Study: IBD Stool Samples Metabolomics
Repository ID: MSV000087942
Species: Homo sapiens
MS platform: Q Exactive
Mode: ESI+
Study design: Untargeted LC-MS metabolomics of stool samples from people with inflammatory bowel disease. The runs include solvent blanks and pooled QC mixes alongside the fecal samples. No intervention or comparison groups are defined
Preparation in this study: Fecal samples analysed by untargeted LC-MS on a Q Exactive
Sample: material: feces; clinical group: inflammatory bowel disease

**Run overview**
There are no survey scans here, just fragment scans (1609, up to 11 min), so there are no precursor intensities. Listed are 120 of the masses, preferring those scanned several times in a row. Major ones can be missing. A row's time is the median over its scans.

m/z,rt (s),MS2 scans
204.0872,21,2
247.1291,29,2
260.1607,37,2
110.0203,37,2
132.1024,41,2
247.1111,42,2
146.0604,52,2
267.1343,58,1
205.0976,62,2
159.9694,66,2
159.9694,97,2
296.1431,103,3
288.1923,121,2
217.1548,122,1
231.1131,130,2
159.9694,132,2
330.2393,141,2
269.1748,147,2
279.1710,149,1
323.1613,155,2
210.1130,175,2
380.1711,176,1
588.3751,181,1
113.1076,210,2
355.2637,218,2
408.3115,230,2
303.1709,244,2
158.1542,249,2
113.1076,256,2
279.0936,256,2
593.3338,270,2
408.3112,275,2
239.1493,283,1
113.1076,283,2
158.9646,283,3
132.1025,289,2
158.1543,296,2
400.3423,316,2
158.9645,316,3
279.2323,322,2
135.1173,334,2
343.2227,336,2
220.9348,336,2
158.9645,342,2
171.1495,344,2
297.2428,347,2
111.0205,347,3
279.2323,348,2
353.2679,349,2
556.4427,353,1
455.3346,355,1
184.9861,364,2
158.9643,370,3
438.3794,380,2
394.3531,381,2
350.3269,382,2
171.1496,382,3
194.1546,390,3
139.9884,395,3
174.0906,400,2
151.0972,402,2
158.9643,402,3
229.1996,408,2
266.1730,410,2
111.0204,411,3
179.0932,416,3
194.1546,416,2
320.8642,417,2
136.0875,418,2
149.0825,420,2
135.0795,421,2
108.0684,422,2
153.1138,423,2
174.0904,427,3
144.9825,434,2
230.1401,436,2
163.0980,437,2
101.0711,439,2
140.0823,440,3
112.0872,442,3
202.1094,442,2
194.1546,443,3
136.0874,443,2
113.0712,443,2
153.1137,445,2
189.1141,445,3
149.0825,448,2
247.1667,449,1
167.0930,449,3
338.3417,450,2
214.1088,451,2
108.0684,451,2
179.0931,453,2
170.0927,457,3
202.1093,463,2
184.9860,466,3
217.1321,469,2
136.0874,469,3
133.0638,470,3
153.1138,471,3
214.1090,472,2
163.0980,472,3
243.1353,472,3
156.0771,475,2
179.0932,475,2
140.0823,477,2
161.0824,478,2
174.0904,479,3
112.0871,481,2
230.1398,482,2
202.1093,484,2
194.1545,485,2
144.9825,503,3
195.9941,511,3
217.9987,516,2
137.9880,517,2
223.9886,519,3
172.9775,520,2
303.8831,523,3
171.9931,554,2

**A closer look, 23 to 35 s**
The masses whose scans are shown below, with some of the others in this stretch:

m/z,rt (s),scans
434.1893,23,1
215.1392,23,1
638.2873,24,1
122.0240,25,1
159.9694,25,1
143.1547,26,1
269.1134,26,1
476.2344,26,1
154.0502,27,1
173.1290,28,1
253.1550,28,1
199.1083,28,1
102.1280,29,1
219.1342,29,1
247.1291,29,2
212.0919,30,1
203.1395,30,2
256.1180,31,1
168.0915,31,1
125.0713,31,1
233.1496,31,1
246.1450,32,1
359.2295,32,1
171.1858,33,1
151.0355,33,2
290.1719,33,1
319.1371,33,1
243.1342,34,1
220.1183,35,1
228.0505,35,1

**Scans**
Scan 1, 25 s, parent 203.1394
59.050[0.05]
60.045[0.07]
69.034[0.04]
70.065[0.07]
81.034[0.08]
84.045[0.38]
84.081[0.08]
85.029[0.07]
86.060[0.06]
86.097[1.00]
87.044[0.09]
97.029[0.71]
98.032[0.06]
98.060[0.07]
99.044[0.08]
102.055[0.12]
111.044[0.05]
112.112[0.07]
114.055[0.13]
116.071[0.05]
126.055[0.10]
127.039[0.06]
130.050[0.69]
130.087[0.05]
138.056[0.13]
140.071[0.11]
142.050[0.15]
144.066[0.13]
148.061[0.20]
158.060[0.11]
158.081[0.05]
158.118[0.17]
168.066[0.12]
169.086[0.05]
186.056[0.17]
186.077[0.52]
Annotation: Ion C9H19N2O3+, likely [M+H]+ of C9H18N2O3; structure open. Confidence 0.81.
Peak formulas, by exact mass:
- m/z 158.118 C8H16NO2+ (CH3NO lost)
- m/z 158.081 C7H12NO3+ (C2H7N lost)
- m/z 144.066 C6H10NO3+ (C3H9N lost)
- m/z 140.071 C7H10NO2+
- m/z 130.087 C6H12NO2+ (C3H7NO lost)
- m/z 130.050 C5H8NO3+ (C4H11N lost)
- m/z 126.055 C6H8NO2+
- m/z 116.071 C5H10NO2+ (C4H9NO lost)
- m/z 114.055 C5H8NO2+ (C4H11NO lost)
- m/z 112.112 C7H14N+ (C2H5NO3 lost)
- m/z 111.044 C6H7O2+
- m/z 102.055 C4H8NO2+
- m/z 99.044 C5H7O2+
- m/z 98.060 C5H8NO+
- m/z 97.029 C5H5O2+
- m/z 87.044 C4H7O2+
- m/z 86.097 C5H12N+
- m/z 86.060 C4H8NO+
- m/z 85.029 C4H5O2+
- m/z 84.081 C5H10N+
- m/z 84.045 C4H6NO+
- m/z 81.034 C5H5O+
- m/z 70.065 C4H8N+
- m/z 69.034 C4H5O+
- m/z 60.045 C2H6NO+
- m/z 59.050 C3H7O+

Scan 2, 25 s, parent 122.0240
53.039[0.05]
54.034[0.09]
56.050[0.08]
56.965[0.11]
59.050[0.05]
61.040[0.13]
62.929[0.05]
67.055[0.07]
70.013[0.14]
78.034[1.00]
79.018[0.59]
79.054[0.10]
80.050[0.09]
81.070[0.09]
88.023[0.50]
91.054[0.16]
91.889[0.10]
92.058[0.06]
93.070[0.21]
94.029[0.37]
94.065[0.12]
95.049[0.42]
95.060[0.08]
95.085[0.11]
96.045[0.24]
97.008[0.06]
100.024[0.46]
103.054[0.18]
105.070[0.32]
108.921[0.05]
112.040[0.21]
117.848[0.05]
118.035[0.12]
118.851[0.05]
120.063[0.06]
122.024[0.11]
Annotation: Ion formula probably C6H4NO2+.

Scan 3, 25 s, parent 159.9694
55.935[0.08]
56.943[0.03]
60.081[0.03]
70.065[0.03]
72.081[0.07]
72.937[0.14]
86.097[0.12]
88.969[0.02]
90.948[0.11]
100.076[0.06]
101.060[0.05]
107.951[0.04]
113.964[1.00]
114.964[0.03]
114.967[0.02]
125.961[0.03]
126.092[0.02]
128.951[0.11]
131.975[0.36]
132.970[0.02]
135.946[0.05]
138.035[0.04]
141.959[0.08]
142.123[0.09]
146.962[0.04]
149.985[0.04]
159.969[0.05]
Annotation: Reads as inorganic or metal-containing ion. Confidence 0.80.

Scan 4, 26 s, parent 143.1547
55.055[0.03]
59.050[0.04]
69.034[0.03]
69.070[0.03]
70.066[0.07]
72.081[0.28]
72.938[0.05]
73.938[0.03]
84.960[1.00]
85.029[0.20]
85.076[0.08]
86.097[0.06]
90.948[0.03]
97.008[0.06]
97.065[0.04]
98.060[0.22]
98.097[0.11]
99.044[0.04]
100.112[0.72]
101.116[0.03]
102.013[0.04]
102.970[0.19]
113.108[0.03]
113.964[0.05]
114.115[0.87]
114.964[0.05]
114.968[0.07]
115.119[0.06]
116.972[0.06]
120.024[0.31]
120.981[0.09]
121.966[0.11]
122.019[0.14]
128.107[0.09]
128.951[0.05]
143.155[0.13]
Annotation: Ion C8H19N2+, likely [M+H]+ of C8H18N2; structure open. Much of the strong signal is not assigned to this ion.

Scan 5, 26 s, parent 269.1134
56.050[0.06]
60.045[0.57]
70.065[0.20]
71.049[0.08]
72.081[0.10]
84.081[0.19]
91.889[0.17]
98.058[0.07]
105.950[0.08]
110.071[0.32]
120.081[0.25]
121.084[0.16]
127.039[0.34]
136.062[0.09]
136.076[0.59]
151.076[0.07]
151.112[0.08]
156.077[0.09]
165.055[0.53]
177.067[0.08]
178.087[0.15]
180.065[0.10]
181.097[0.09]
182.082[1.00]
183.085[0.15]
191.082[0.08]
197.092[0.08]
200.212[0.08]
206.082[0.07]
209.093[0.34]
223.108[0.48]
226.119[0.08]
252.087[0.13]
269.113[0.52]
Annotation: Tentatively Ser-Tyr, NC(CO)C(=O)NC(Cc1ccc(O)cc1)C(=O)O or a related isomer (C12H16N2O5, [M+H]+). Confidence 0.52. Class: Carboxylic acids and derivatives.
Peak formulas, by exact mass:
- m/z 269.113 C12H17N2O5+ precursor
- m/z 252.087 C12H14NO5+ (NH3 lost)
- m/z 223.108 C11H15N2O3+ (CH2O2 lost)
- m/z 209.093 C10H13N2O3+ (C2H4O2 lost)
- m/z 206.082 C11H12NO3+ (CH5NO2 lost)
- m/z 197.092 C9H13N2O3+ (C3H4O2 lost)
- m/z 191.082 C10H11N2O2+ (C2H6O3 lost)
- m/z 182.082 C9H12NO3+ (C3H5NO2 lost)
- m/z 181.097 C9H13N2O2+ (C3H4O3 lost)
- m/z 178.087 C10H12NO2+ (C2H5NO3 lost)
- m/z 177.067 C9H9N2O2+ (C3H8O3 lost)
- m/z 165.055 C9H9O3+
- m/z 151.112 C10H15O+
- m/z 151.076 C9H11O2+
- m/z 136.076 C8H10NO+
- m/z 127.039 C6H7O3+
- m/z 120.081 C8H10N+
- m/z 84.081 C5H10N+
- m/z 72.081 C4H10N+
- m/z 71.049 C4H7O+
- m/z 70.065 C4H8N+
- m/z 60.045 C2H6NO+
- m/z 56.050 C3H6N+

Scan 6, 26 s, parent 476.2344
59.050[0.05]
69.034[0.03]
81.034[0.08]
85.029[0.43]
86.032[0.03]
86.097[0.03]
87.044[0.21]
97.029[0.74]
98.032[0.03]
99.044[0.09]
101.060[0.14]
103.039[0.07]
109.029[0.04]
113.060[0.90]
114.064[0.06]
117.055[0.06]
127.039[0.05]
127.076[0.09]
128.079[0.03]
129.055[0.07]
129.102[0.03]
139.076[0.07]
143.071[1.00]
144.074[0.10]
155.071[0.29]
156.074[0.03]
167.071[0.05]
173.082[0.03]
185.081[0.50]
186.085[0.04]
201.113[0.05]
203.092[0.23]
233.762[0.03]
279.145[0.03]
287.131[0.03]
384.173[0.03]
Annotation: Ion C18H38NO13+, likely [M+NH4]+ of C18H34O13; structure open. Confidence 0.88.
Peak formulas, by exact mass:
- m/z 203.092 C9H15O5+
- m/z 201.113 C10H17O4+
- m/z 185.081 C9H13O4+
- m/z 167.071 C9H11O3+
- m/z 155.071 C8H11O3+
- m/z 143.071 C7H11O3+
- m/z 139.076 C8H11O2+
- m/z 129.055 C6H9O3+
- m/z 127.076 C7H11O2+
- m/z 127.039 C6H7O3+
- m/z 117.055 C5H9O3+
- m/z 113.060 C6H9O2+
- m/z 103.039 C4H7O3+
- m/z 101.060 C5H9O2+
- m/z 99.044 C5H7O2+
- m/z 97.029 C5H5O2+
- m/z 87.044 C4H7O2+
- m/z 85.029 C4H5O2+
- m/z 81.034 C5H5O+
- m/z 59.050 C3H7O+

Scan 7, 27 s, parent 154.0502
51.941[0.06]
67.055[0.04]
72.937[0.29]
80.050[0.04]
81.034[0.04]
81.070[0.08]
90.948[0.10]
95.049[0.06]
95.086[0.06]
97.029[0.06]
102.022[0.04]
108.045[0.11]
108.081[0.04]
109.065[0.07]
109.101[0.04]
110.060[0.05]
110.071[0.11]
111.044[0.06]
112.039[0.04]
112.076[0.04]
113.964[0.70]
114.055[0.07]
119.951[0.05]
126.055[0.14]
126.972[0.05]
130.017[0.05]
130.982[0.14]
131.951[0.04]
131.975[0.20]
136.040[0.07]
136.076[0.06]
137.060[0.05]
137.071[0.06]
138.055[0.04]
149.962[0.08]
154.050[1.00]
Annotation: Ion C7H8NO3+, likely [M+H]+ of C7H7NO3; structure open.

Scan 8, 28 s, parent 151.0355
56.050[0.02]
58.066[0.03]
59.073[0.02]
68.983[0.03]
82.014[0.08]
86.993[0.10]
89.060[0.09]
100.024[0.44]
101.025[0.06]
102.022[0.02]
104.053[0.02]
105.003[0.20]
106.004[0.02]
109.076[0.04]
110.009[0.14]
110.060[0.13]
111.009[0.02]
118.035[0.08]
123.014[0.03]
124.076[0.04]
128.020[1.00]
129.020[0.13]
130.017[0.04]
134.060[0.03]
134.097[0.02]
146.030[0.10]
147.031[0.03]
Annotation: Likely magnesium adduct ion: MgC5H7N2O2+. Confidence 0.79.

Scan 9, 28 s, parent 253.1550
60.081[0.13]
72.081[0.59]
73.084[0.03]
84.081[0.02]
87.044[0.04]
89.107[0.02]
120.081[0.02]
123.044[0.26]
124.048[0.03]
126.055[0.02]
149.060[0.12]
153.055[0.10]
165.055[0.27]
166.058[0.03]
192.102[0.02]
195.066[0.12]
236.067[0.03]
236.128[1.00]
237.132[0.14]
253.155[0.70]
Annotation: Likely N-(4-aminobutyl)-3-(3,4-dihydroxyphenyl)propanimidic acid, NCCCCNC(=O)CCc1ccc(O)c(O)c1 (C13H20N2O3, [M+H]+). Confidence 0.74. Class: Phenols.
Peak formulas, by exact mass:
- m/z 253.155 C13H21N2O3+ precursor
- m/z 236.128 C13H18NO3+ (NH3 lost)
- m/z 165.055 C9H9O3+ from *C(=O)CCc1ccc(O)c(O)c1
- m/z 153.055 C8H9O3+
- m/z 149.060 C9H9O2+
- m/z 123.044 C7H7O2+ from *Cc1ccc(O)c(O)c1
- m/z 87.044 C4H7O2+
- m/z 72.081 C4H10N+ from *CCCCN
- m/z 60.081 C3H10N+
Ranked candidates for C13H20N2O3 [M+H]+:
- 0.74 N-(4-aminobutyl)-3-(3,4-dihydroxyphenyl)propanimidic acid, NCCCCNC(=O)CCc1ccc(O)c(O)c1
- 0.26 not listed

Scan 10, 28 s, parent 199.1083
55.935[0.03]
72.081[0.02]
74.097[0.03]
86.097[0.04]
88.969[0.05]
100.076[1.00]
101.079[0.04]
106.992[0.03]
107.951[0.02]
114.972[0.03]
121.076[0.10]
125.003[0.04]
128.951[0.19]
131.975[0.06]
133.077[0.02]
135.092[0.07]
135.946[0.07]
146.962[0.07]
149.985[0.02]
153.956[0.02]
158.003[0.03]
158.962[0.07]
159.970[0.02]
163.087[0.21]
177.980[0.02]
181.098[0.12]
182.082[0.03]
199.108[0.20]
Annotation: Ion C9H15N2O3+, likely [M+H]+ of C9H14N2O3; structure open. This scan alone may not settle the call. Confidence 0.83.
Peak formulas, by exact mass:
- m/z 199.108 C9H15N2O3+ precursor
- m/z 181.098 C9H13N2O2+ (H2O lost)
- m/z 163.087 C9H11N2O+ (2 H2O lost)
- m/z 135.092 C8H11N2+ (CH2O2 + H2O lost)
- m/z 121.076 C7H9N2+ (C2H6O3 lost)
- m/z 100.076 C5H10NO+ (C4H5NO2 lost)
Ranked candidates for C9H14N2O3 [M+H]+:
- 0.20 2-Methyl-3-(2',3',4'-trihydroxybutyl)pyrazine, Cc1nccnc1CC(O)C(O)CO
- 0.14 4-(6-methylpyrazin-2-yl)butane-1,2,3-triol, Cc1cncc(CC(O)C(O)CO)n1
- 0.66 not listed

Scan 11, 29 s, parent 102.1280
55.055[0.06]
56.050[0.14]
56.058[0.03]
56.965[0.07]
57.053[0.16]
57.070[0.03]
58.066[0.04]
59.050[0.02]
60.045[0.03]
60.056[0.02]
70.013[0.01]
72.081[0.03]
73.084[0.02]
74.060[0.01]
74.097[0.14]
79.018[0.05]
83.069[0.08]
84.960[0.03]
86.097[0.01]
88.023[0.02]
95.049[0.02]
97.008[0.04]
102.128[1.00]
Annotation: Ion C6H16N+, likely [M+H]+ of C6H15N; structure open.

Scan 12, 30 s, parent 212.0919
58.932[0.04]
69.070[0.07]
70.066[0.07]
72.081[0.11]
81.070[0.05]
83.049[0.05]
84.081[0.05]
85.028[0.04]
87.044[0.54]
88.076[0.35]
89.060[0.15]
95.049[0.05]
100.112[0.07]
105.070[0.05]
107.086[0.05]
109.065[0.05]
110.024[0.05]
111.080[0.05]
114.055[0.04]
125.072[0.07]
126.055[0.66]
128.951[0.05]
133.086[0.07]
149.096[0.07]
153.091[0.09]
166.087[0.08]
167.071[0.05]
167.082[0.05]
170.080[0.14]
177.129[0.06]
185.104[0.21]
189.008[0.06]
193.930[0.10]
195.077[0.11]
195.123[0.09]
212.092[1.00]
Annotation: Ion C10H14NO4+, likely [M+H]+ of C10H13NO4; structure open. Confidence 0.73.
Peak formulas, by exact mass:
- m/z 212.092 C10H14NO4+ precursor
- m/z 167.071 C9H11O3+ (CH3NO lost)
- m/z 166.087 C9H12NO2+ (CH2O2 lost)
- m/z 153.091 C9H13O2+ (CHNO2 lost)
- m/z 126.055 C6H8NO2+ (C4H6O2 lost)
- m/z 114.055 C5H8NO2+ (C5H6O2 lost)
- m/z 111.080 C7H11O+
- m/z 110.024 C5H4NO2+
- m/z 109.065 C7H9O+
- m/z 107.086 C8H11+
- m/z 105.070 C8H9+
- m/z 95.049 C6H7O+
- m/z 89.060 C4H9O2+
- m/z 88.076 C4H10NO+
- m/z 87.044 C4H7O2+
- m/z 85.028 C4H5O2+
- m/z 84.081 C5H10N+
- m/z 83.049 C5H7O+
- m/z 81.070 C6H9+
- m/z 72.081 C4H10N+
- m/z 70.066 C4H8N+
- m/z 69.070 C5H9+

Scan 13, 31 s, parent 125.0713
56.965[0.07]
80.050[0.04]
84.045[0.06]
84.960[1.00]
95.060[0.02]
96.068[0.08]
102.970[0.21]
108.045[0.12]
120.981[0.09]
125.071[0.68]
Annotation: Ion formula probably C6H9N2O+. This spectrum alone may not be enough to confirm it. Much of the strong signal is not assigned to this ion.

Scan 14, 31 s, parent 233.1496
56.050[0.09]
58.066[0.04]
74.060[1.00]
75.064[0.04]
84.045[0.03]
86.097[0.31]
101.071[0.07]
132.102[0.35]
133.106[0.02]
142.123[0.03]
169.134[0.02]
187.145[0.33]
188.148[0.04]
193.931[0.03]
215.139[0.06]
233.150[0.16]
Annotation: Ion C10H21N2O4+, likely [M+H]+ of C10H20N2O4; structure open. Confidence 0.99. Class: Carboxylic acids and derivatives.
Peak formulas, by exact mass:
- m/z 233.150 C10H21N2O4+ precursor
- m/z 215.139 C10H19N2O3+ (H2O lost)
- m/z 187.145 C9H19N2O2+ (CH2O2 lost)
- m/z 132.102 C6H14NO2+
- m/z 101.071 C4H9N2O+
- m/z 86.097 C5H12N+
- m/z 74.060 C3H8NO+
- m/z 58.066 C3H8N+
- m/z 56.050 C3H6N+

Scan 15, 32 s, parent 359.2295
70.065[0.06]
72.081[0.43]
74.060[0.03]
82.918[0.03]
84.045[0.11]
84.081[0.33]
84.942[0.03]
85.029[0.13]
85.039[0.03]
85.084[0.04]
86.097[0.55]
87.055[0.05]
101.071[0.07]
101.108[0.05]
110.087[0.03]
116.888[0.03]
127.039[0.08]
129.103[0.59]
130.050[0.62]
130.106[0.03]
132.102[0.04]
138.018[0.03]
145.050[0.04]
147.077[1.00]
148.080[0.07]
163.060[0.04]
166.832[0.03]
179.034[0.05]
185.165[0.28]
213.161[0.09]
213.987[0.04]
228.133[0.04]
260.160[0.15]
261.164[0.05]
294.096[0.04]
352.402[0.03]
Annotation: Ion C16H31N4O5+, likely [M+H]+ of C16H30N4O5; structure open. Confidence 0.95. Class: Polypeptides.
Peak formulas, by exact mass:
- m/z 260.160 C11H22N3O4+ (C5H9NO lost)
- m/z 213.161 C11H21N2O2+
- m/z 185.165 C10H21N2O+
- m/z 179.034 C9H7O4+
- m/z 147.077 C5H11N2O3+
- m/z 130.050 C5H8NO3+
- m/z 129.103 C6H13N2O+
- m/z 127.039 C6H7O3+
- m/z 101.108 C5H13N2+
- m/z 101.071 C4H9N2O+
- m/z 87.055 C3H7N2O+
- m/z 86.097 C5H12N+
- m/z 85.029 C4H5O2+
- m/z 84.081 C5H10N+
- m/z 84.045 C4H6NO+
- m/z 72.081 C4H10N+
- m/z 70.065 C4H8N+
Ranked candidates for C16H30N4O5 [M+H]+:
- 0.21 Val-Leu-Gln, CC(C)CC(NC(=O)C(N)C(C)C)C(=O)NC(CCC(N)=O)C(=O)O
- 0.12 Val-Ile-Gln, CCC(C)C(NC(=O)C(N)C(C)C)C(=O)NC(CCC(N)=O)C(=O)O
- 0.67 not listed

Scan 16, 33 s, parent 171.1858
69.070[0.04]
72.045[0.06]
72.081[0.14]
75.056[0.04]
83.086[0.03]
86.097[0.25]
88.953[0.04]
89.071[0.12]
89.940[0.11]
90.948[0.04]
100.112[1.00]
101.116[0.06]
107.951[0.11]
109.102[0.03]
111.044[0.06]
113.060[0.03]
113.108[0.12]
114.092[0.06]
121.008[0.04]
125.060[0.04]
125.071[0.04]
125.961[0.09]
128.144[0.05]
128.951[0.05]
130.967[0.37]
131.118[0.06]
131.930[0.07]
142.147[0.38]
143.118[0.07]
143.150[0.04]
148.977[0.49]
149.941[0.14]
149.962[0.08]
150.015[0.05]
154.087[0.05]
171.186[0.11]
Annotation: Ion C10H23N2+, likely [M+H]+ of C10H22N2; structure open. Confidence 0.85.
Peak formulas, by exact mass:
- m/z 171.186 C10H23N2+ precursor
- m/z 128.144 C8H18N+ (C2H5N lost)
- m/z 113.108 C6H13N2+ (C4H10 lost)
- m/z 100.112 C6H14N+ (C4H9N lost)
- m/z 86.097 C5H12N+ (C5H11N lost)
- m/z 72.081 C4H10N+ (C6H13N lost)
Ranked candidates for C10H22N2 [M+H]+:
- 0.17 N,N,N',N'-tetraethylethene-1,2-diamine, CCN(C=CN(CC)CC)CC
- 0.83 not listed

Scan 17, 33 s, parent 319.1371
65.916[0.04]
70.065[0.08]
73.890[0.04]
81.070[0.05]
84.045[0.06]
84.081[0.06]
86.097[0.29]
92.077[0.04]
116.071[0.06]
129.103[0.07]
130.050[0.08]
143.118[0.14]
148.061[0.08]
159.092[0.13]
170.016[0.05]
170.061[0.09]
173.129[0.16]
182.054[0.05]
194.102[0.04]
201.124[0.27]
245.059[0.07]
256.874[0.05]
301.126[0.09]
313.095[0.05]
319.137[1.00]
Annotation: Mass differences fit H2O to 301.126. Low-mass fragments fit 173.129 C8H17N2O2+, 159.092 C10H11N2+, 148.061 C5H10NO4+, 143.118 C7H15N2O+, 130.050 C5H8NO3+, 129.103 C6H13N2O+, 116.071 C5H10NO2+, 86.097 C5H12N+, 84.081 C5H10N+, 84.045 C4H6NO+, 81.070 C6H9+, 70.065 C4H8N+. Tentative formulas, best first: C10H19N6O6+ 0.30. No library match.

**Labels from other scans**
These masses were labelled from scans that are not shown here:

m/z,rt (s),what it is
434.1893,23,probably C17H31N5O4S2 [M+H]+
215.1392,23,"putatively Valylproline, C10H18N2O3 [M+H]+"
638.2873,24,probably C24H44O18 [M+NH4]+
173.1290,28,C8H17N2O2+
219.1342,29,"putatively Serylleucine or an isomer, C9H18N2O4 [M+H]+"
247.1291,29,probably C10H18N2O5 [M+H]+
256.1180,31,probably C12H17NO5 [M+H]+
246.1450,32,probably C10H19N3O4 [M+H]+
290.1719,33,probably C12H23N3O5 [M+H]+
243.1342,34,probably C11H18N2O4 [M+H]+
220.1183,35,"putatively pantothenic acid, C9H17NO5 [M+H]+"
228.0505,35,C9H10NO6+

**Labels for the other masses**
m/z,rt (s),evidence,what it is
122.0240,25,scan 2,tentatively C6H4NO2+
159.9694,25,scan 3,probably an inorganic or metal-containing ion
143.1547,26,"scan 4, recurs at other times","probably C8H18N2 [M+H]+ (the spectrum may be mixed) (perhaps background, or a peak's tail)"
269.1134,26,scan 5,"tentatively Ser-Tyr or an isomer, C12H16N2O5 [M+H]+"
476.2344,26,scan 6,probably C18H34O13 [M+NH4]+
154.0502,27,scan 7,probably C7H7NO3 [M+H]+
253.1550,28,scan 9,"likely N-(4-aminobutyl)-3-(3,4-dihydroxyphenyl)propanimidic acid, C13H20N2O3 [M+H]+"
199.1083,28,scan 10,probably C9H14N2O3 [M+H]+
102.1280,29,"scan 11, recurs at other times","probably C6H15N [M+H]+ (perhaps background, or a peak's tail)"
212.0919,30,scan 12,probably C10H13NO4 [M+H]+
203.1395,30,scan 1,probably C9H18N2O3 [M+H]+
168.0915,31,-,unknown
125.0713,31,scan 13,tentatively C6H9N2O+ (the spectrum may be mixed)
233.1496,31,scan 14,probably C10H20N2O4 [M+H]+
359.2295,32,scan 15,probably C16H30N4O5 [M+H]+
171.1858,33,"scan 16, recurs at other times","probably C10H22N2 [M+H]+ (perhaps background, or a peak's tail)"
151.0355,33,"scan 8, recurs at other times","probably a magnesium adduct ion (perhaps background, or a peak's tail)"
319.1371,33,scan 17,unknown